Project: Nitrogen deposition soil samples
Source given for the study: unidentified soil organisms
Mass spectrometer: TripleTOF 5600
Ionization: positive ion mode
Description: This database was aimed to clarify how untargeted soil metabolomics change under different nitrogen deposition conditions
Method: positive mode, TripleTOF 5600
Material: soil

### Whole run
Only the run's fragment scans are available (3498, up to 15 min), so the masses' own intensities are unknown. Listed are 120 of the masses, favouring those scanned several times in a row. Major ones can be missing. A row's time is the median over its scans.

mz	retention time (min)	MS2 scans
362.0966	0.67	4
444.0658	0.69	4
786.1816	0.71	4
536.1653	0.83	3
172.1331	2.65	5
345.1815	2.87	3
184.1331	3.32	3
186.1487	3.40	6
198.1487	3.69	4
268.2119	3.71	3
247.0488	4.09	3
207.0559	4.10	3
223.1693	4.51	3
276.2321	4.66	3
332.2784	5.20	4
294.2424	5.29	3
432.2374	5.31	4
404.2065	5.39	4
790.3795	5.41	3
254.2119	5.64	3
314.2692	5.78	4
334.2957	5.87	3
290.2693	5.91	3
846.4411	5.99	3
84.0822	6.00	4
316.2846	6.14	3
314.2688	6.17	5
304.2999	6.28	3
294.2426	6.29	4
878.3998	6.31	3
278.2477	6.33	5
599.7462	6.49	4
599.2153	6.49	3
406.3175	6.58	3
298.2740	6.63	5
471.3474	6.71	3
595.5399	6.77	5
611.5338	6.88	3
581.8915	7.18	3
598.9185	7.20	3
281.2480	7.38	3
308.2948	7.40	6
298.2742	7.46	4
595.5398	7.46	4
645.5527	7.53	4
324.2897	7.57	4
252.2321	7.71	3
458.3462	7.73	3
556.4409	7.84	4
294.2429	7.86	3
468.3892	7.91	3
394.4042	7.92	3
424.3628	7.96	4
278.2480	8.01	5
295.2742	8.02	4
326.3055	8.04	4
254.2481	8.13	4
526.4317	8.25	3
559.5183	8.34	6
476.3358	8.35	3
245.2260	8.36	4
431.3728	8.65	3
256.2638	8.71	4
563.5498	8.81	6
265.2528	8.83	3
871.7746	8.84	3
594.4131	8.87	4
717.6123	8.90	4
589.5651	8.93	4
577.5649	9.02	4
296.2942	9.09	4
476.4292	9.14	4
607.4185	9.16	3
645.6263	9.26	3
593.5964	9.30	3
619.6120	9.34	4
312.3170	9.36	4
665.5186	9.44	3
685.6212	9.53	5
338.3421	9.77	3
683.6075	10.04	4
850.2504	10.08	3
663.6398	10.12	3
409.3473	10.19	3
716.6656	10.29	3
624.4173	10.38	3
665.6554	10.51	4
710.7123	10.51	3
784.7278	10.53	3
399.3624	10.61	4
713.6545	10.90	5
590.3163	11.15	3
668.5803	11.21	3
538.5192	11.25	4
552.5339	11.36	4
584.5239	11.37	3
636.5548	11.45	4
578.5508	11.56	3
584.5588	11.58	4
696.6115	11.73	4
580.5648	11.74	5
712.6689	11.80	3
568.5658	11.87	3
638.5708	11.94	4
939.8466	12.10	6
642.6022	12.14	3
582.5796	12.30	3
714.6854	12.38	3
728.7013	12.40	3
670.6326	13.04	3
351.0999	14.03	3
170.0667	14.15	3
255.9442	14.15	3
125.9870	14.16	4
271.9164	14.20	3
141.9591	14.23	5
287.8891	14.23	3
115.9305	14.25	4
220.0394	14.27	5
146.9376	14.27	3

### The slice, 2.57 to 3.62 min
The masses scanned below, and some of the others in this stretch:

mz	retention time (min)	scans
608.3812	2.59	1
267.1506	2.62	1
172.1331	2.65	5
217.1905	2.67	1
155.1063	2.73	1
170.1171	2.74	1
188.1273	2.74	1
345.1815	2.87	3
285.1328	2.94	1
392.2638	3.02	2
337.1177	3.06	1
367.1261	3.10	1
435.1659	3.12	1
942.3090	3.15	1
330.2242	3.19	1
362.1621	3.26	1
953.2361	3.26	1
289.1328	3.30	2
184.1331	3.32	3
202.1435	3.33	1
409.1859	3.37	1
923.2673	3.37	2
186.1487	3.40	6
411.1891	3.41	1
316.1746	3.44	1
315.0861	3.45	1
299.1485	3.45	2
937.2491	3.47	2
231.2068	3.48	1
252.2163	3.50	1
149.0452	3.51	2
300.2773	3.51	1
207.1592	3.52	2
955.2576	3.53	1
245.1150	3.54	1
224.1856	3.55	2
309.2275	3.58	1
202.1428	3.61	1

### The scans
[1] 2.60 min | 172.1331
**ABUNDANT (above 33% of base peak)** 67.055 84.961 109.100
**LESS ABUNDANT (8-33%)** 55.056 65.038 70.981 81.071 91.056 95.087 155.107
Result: Ion formula C9H18NO2+; adduct and structure open.
Assigned peaks:
m/z 65.038 C5H5+
m/z 67.055 C5H7+
m/z 81.071 C6H9+
m/z 95.087 C7H11+
m/z 109.100 C8H13+
m/z 155.107 C9H15O2+

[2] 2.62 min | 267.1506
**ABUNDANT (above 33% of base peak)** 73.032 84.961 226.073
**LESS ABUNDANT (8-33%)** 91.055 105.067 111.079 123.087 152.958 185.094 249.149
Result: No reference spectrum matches. No confident formula. Fragments with one fitting formula: 91.055 C7H7+. Often a marker: 91.055 (benzyl or tropylium); isomers are possible.

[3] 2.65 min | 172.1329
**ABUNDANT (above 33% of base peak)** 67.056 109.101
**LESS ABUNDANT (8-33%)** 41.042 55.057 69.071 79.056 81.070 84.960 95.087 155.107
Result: Ion formula C9H18NO2+; adduct and structure open.
Assigned peaks:
m/z 67.056 C5H7+
m/z 69.071 C5H9+
m/z 79.056 C6H7+
m/z 81.070 C6H9+
m/z 109.101 C8H13+
m/z 155.107 C9H15O2+

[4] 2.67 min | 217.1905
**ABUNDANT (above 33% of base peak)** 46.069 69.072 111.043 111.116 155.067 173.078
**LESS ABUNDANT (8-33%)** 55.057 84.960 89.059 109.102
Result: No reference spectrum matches. No confident formula. Fragments with one fitting formula: 111.116 C8H15+, 89.059 C4H9O2+. Often a marker: 89.059 (polyethylene glycol unit); isomers are possible.

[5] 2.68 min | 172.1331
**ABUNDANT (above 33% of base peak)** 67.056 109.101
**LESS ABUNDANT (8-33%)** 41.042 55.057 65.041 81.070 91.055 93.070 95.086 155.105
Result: Ion formula C9H18NO2+; adduct and structure open. Much of the strong signal is not assigned to this ion.

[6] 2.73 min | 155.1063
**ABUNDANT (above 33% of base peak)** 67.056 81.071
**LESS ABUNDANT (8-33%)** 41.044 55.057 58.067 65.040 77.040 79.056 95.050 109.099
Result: Likely formula C9H14O2 ([M+H]+, ion C9H15O2+). A better scan would help confirm this.
Assigned peaks:
m/z 67.056 C5H7+
m/z 81.071 C6H9+
m/z 95.050 C6H7O+

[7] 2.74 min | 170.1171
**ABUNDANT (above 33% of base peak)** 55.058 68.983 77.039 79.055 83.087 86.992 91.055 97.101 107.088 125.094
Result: Likely formula C9H15NO2 ([M+H]+, ion C9H16NO2+). Much of the strong signal is not assigned to this ion.

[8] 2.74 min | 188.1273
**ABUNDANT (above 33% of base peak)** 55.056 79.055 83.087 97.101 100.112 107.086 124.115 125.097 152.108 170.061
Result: Likely formula C9H17NO3 ([M+H]+, ion C9H18NO3+).
Assigned peaks:
m/z 79.055 C6H7+
m/z 97.101 C7H13+
m/z 100.112 C6H14N+
m/z 107.086 C8H11+
m/z 125.097 C8H13O+
m/z 152.108 C9H14NO+

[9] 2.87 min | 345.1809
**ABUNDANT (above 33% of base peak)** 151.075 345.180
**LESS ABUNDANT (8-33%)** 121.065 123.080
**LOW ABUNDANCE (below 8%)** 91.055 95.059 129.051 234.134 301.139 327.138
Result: Likely formula C19H24N2O4 ([M+H]+, ion C19H25N2O4+).
Assigned peaks:
m/z 91.055 C7H7+
m/z 121.065 C8H9O+
m/z 123.080 C8H11O+
m/z 151.075 C9H11O2+
m/z 345.180 C19H25N2O4+ precursor

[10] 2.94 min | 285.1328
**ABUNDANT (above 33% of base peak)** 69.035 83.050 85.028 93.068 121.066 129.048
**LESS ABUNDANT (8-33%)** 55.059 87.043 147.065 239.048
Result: Likely formula C14H20O6 ([M+H]+, ion C14H21O6+). Much of the strong signal is not assigned to this ion.

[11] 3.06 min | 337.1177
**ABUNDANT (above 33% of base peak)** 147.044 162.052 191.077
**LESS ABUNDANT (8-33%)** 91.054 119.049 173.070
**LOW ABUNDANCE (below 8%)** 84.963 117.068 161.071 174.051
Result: Ion formula C19H17N2O4+; adduct and structure open.
Assigned peaks:
m/z 91.054 C7H7+
m/z 119.049 C8H7O+
m/z 147.044 C9H7O2+
m/z 161.071 C9H9N2O+
m/z 173.070 C10H9N2O+

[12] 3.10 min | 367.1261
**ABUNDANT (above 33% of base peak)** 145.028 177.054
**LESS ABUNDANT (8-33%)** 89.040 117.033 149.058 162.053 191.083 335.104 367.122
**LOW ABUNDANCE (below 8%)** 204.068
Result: Best ion formula, uncertain: C20H19N2O5+.
Candidates for C20H18N2O5 [M+H]+, with the chance of each:
0.12 COc1cc(C=CC(=O)NCC(=O)c2c[nH]c3ccc(O)cc23)ccc1O
0.04 COc1cc(C=CC(=O)OC(C)c2nc3ccccc3c(=O)[nH]2)ccc1O
0.84 not listed
Assigned peaks:
m/z 117.033 C8H5O+
m/z 145.028 C9H5O2+
m/z 162.053 C9H8NO2+
m/z 177.054 C10H9O3+
m/z 191.083 C10H11N2O2+
m/z 335.104 C19H15N2O4+

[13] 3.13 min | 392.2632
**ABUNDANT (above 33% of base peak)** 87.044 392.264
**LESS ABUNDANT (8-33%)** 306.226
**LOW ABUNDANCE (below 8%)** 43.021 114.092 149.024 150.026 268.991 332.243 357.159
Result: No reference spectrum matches. Tentative formulas, best first: C19H38NO7+ 0.60. Under C19H38NO7+: fragments: 306.226 C15H32NO5+, 149.024 C8H5O3+, 87.044 C4H7O2+.

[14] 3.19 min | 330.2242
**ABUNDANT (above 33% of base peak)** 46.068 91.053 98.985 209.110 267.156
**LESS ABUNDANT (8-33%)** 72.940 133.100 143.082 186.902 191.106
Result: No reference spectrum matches. No confident formula.

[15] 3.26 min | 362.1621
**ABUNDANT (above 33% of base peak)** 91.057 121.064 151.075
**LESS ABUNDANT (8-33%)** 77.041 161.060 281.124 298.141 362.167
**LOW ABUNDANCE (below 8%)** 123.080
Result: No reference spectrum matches. Tentative formulas, best first: C16H28NO6S+ 0.39.

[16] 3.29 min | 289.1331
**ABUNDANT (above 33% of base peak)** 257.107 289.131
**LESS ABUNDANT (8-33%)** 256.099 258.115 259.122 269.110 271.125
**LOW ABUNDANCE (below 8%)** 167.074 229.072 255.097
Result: Likely formula C19H16N2O ([M+H]+, ion C19H17N2O+).
Assigned peaks:
m/z 257.107 C18H13N2+
m/z 259.122 C18H15N2+
m/z 271.125 C19H15N2+
m/z 289.131 C19H17N2O+ precursor

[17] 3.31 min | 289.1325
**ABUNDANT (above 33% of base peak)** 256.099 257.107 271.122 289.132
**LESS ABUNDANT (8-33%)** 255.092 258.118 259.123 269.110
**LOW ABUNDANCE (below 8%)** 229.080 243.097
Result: Likely formula C19H16N2O ([M+H]+, ion C19H17N2O+).
Assigned peaks:
m/z 255.092 C18H11N2+
m/z 257.107 C18H13N2+
m/z 259.123 C18H15N2+
m/z 271.122 C19H15N2+
m/z 289.132 C19H17N2O+ precursor

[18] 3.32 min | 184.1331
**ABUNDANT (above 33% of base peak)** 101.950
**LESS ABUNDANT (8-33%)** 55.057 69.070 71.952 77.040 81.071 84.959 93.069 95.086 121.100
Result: Ion formula C10H18NO2+; adduct and structure open. Much of the strong signal is not assigned to this ion.

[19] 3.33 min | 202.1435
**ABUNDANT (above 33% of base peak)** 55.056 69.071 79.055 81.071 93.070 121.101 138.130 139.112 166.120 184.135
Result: Likely formula C10H19NO3 ([M+H]+, ion C10H20NO3+). Class: Fatty Acyls.
Candidates for C10H19NO3 [M+H]+, with the chance of each:
0.40 10-amino-10-oxodecanoic acid, NC(=O)CCCCCCCCC(=O)O
0.60 not listed
Assigned peaks:
m/z 69.071 C5H9+
m/z 79.055 C6H7+
m/z 81.071 C6H9+
m/z 93.070 C7H9+
m/z 121.101 C9H13+
m/z 139.112 C9H15O+
m/z 184.135 C10H18NO2+

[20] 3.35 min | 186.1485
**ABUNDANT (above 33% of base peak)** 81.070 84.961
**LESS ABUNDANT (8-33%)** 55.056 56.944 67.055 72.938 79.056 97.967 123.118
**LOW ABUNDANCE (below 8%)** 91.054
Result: Ion formula C10H20NO2+; adduct and structure open. Much of the strong signal is not assigned to this ion.

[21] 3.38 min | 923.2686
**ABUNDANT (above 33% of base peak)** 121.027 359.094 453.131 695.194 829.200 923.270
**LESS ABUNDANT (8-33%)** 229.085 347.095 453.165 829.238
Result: Best ion formula, uncertain: C56H43O13+. Class: 2-arylbenzofuran flavonoids.
Candidates for C56H42O13 [M+H]+, with the chance of each:
0.28 O=C(c1ccc(O)cc1)C1c2c(C3c4cc(O)cc5c4C(c4cc(O)cc(O)c4C3c3ccc(O)cc3)C(c3ccc(O)cc3)O5)c(O)cc(O)c2C(c2ccc(O)cc2)C1c1cc(O)cc(O)c1
0.14 Caraganaphenol A, O=C(c1ccc(O)cc1)C1c2c3c(cc(O)c2C(c2ccc(O)cc2)C1c1cc(O)cc(O)c1)OC(c1ccc(O)cc1)C3c1cc(O)cc2c1C(c1cc(O)cc(O)c1)C(c1ccc(O)cc1)O2
0.06 Oc1ccc(C2Oc3cc(O)cc4c3C2c2cc(O)cc(O)c2C(c2ccc(O)cc2)C4OC2c3cc(O)cc4c3C(c3cc(O)cc(O)c3C2c2ccc(O)cc2)C(c2ccc(O)cc2)O4)cc1
0.03 Oc1ccc(C2Oc3ccc(C4Oc5cc(O)cc6c5C4c4cc(O)cc(O)c4C(c4ccc(O)cc4)C6O)cc3C2c2cc(O)cc3c2C(c2cc(O)cc(O)c2)C(c2ccc(O)cc2)O3)cc1
0.03 O=C(c1ccc(O)cc1)C1c2c3c(cc(O)c2C(c2ccc(O)cc2)C1c1cc(O)cc(O)c1)OC(c1ccc(O)cc1)C3c1cc2c(cc1O)OC(c1ccc(O)cc1)C2c1cc(O)cc(O)c1
0.46 not listed
Assigned peaks:
m/z 121.027 C7H5O2+
m/z 229.085 C14H13O3+
m/z 347.095 C14H19O10+
m/z 453.165 C36H21+
m/z 829.200 C53H33O10+
m/z 829.238 C54H37O9+
m/z 923.270 C56H43O13+ precursor

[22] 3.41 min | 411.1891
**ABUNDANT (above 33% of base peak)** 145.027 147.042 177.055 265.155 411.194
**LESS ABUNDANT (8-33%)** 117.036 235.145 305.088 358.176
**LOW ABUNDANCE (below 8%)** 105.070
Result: Likely COc1cc(C=CC(=O)NCCCCNC(=O)C=Cc2ccc(O)cc2)ccc1O (C23H26N2O5, [M+H]+).
Candidates for C23H26N2O5 [M+H]+, with the chance of each:
0.72 COc1cc(C=CC(=O)NCCCCNC(=O)C=Cc2ccc(O)cc2)ccc1O
0.04 Coumaroyl feruloylputrescine, COc1cc(C=CC(=O)N(CCCCN)C(=O)C=Cc2ccc(O)cc2)ccc1O
0.24 not listed
Assigned peaks:
m/z 105.070 C8H9+
m/z 145.027 C9H5O2+
m/z 177.055 C10H9O3+ feruloyl acylium
m/z 235.145 C13H19N2O2+ (*NCCCCNC(=O)C=Cc1ccc(O)cc1)
m/z 265.155 C14H21N2O3+
m/z 411.194 C23H27N2O5+ precursor

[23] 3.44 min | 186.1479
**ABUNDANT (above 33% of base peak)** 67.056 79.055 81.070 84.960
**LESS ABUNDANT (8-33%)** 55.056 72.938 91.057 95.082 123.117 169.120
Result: Ion formula C10H20NO2+; adduct and structure open.
Assigned peaks:
m/z 67.056 C5H7+
m/z 79.055 C6H7+
m/z 81.070 C6H9+
m/z 123.117 C9H15+

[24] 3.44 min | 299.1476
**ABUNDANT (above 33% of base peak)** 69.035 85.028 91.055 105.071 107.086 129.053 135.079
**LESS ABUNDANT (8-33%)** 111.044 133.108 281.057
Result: Likely formula C15H22O6 ([M+H]+, ion C15H23O6+).
Candidates for C15H22O6 [M+H]+, with the chance of each:
0.18 Cc1ccc(C2OC(CO)C(O)C(C(O)CO)O2)cc1C
0.04 Cc1ccc(C2OCC(O)C(C(O)C(O)CO)O2)cc1C
0.78 not listed
Assigned peaks:
m/z 69.035 C4H5O+
m/z 85.028 C4H5O2+
m/z 91.055 C7H7+
m/z 105.071 C8H9+
m/z 107.086 C8H11+
m/z 111.044 C6H7O2+
m/z 135.079 C9H11O+

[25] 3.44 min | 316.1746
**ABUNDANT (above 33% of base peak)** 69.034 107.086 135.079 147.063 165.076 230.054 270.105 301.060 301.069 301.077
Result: Appears at about the same time as scan 24, and the two masses fit one molecule, C15H22O6, as [M+H]+ there and [M+NH4]+ here. So this ion is probably C15H26NO6+.

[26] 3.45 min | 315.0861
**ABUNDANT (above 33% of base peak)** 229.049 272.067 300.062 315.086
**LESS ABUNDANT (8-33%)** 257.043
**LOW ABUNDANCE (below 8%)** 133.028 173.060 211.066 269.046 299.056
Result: [M+H]+ of C17H14O6; probably Jaranol, COc1cc(O)c2c(=O)c(OC)c(-c3ccc(O)cc3)oc2c1 or a near isomer. Class: Flavonoids.
Candidates for C17H14O6 [M+H]+, with the chance of each:
0.18 Jaranol, COc1cc(O)c2c(=O)c(OC)c(-c3ccc(O)cc3)oc2c1
0.04 7,4'-Dihydroxy-3,6-dimethoxyflavone, COc1cc2c(=O)c(OC)c(-c3ccc(O)cc3)oc2cc1O
0.04 Ermanin, COc1ccc(-c2oc3cc(O)cc(O)c3c(=O)c2OC)cc1
0.04 COc1cc2oc(-c3ccc(O)cc3)c(OC)c(=O)c2cc1O (in silico)
0.70 not listed
Assigned peaks:
m/z 133.028 C8H5O2+
m/z 229.049 C13H9O4+
m/z 257.043 C14H9O5+
m/z 299.056 C16H11O6+
m/z 315.086 C17H15O6+ precursor

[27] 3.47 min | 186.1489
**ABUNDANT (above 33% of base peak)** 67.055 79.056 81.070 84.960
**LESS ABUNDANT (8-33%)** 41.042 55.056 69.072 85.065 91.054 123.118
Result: Ion formula C10H20NO2+; adduct and structure open.
Assigned peaks:
m/z 55.056 C4H7+
m/z 67.055 C5H7+
m/z 79.056 C6H7+
m/z 81.070 C6H9+
m/z 85.065 C5H9O+
m/z 91.054 C7H7+
m/z 123.118 C9H15+

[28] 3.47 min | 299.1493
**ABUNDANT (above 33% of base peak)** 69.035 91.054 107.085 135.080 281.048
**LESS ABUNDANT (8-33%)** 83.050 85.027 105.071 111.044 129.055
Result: Likely formula C15H22O6 ([M+H]+, ion C15H23O6+).
Candidates for C15H22O6 [M+H]+, with the chance of each:
0.11 Cc1ccc(C2OC(CO)C(O)C(C(O)CO)O2)cc1C
0.89 not listed
Assigned peaks:
m/z 69.035 C4H5O+
m/z 83.050 C5H7O+
m/z 85.027 C4H5O2+
m/z 91.054 C7H7+
m/z 105.071 C8H9+
m/z 107.085 C8H11+
m/z 111.044 C6H7O2+
m/z 129.055 C6H9O3+
m/z 135.080 C9H11O+

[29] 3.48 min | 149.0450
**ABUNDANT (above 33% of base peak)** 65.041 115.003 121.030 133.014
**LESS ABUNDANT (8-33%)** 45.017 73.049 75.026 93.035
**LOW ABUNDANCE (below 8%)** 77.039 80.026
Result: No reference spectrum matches. No confident formula.

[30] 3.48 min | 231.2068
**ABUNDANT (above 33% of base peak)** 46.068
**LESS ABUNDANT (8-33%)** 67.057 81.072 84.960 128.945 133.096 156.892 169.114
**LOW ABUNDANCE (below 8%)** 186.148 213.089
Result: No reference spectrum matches. No confident formula. Fragments with one fitting formula: 133.096 C5H13N2O2+.

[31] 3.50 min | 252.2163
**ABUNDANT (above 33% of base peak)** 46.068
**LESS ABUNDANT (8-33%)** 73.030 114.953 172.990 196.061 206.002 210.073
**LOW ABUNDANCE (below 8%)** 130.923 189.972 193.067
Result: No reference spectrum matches. No confident formula.

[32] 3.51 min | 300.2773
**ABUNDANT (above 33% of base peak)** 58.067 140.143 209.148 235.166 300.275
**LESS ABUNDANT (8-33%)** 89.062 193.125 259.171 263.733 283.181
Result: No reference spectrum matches. No confident formula.

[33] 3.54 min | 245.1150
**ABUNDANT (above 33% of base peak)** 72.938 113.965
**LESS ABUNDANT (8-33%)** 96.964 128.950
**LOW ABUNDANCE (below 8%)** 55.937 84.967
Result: Ion formula C10H22KO4+; adduct and structure open. This ion alone may not settle the call. Much of the strong signal is not assigned to this ion.

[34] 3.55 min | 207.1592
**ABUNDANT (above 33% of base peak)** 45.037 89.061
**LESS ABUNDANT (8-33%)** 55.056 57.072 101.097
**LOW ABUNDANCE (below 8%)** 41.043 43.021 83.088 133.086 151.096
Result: Level 2: Triethylene glycol monobutyl ether | C10H22O4 | [M+H]+ | CCCCOCCOCCOCCO.
Assigned peaks:
m/z 89.061 C4H9O2+ (*CCOCCO)
m/z 101.097 C6H13O+ (*CCOCCCC)
m/z 133.086 C6H13O3+ (*CCOCCOCCO)
m/z 151.096 C6H15O4+ (*OCCOCCOCCO)

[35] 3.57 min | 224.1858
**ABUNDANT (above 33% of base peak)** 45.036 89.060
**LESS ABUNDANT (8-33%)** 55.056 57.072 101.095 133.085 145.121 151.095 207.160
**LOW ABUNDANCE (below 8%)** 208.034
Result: Comes out with scan 34, and together they fit one molecule, C10H22O4, as [M+H]+ there and [M+NH4]+ here. Likely Triethylene glycol monobutyl ether, CCCCOCCOCCOCCO (C10H22O4, [M+NH4]+). Much of the strong signal is not assigned to this ion.

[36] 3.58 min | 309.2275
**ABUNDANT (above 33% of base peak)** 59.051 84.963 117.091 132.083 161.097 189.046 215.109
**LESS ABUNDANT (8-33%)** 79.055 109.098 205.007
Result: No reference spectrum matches. Tentative formulas, best first: C15H33O6+ 0.14. Fragments with one fitting formula: 79.055 C6H7+, 59.051 C3H7O+.

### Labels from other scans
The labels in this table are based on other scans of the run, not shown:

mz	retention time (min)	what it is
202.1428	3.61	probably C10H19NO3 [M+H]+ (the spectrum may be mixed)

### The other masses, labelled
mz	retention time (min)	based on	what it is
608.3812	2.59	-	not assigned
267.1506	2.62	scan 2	not assigned
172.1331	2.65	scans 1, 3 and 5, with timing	probably [M+NH4]+ of the molecule that gives 155.1063 (C9H14O2)
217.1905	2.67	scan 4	not assigned
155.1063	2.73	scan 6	probably C9H14O2 [M+H]+
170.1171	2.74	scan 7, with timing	probably [M+H-H2O]+ of the molecule that gives 188.1273 (C9H17NO3)
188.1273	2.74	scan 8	probably C9H17NO3 [M+H]+
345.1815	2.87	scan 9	probably C19H24N2O4 [M+H]+
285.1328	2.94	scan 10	probably C14H20O6 [M+H]+ (the spectrum may be mixed)
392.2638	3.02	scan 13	not assigned
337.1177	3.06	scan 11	C19H17N2O4+
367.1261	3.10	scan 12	tentatively C20H19N2O5+
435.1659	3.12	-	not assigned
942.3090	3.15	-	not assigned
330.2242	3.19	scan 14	not assigned
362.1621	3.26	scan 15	not assigned
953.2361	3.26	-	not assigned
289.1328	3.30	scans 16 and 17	probably C19H16N2O [M+H]+
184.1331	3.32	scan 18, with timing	probably [M+H-H2O]+ of the molecule that gives 202.1435 (C10H19NO3)
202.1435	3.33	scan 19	probably C10H19NO3 [M+H]+
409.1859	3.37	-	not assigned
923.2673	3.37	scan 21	tentatively C56H43O13+
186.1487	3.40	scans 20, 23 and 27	probably C10H20NO2+ (the spectrum may be mixed)
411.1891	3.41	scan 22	likely COc1cc(C=CC(=O)NCCCCNC(=O)C=Cc2ccc(O)cc2)ccc1O, C23H26N2O5 [M+H]+
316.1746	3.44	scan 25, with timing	probably [M+NH4]+ of the molecule that gives 299.1485 (C15H22O6)
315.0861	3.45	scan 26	likely Jaranol or an isomer, C17H14O6 [M+H]+
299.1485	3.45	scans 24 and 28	probably C15H22O6 [M+H]+
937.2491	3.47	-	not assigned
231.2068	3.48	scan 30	not assigned
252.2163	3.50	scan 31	not assigned
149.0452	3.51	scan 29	not assigned
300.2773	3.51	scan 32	not assigned
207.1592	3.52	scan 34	putatively Triethylene glycol monobutyl ether, C10H22O4 [M+H]+, usually a lab contaminant
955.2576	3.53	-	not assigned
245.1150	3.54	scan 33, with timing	probably [M+K]+ of the molecule that gives 207.1592 (putatively Triethylene glycol monobutyl ether), usually a lab contaminant
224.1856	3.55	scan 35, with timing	probably [M+NH4]+ of the molecule that gives 207.1592 (putatively Triethylene glycol monobutyl ether), usually a lab contaminant
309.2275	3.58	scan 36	not assigned

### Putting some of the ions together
- At 2.73 min, 2 masses probably come from one molecule, C9H14O2: 155.1063 [M+H]+ and 172.1331 [M+NH4]+.
- At 2.74 min, 2 masses probably come from one molecule, C9H17NO3: 188.1273 [M+H]+ and 170.1171 [M+H-H2O]+.
- At 3.33 min, 2 masses probably come from one molecule, C10H19NO3: 202.1435 [M+H]+ and 184.1331 [M+H-H2O]+.
- At 3.45 min, 2 masses probably come from one molecule, C15H22O6: 299.1485 [M+H]+ and 316.1746 [M+NH4]+.
- At 3.52 min, 3 masses probably come from one molecule, putatively Triethylene glycol monobutyl ether (C10H22O4), usually a lab contaminant: 207.1592 [M+H]+, 224.1856 [M+NH4]+ and 245.1150 [M+K]+.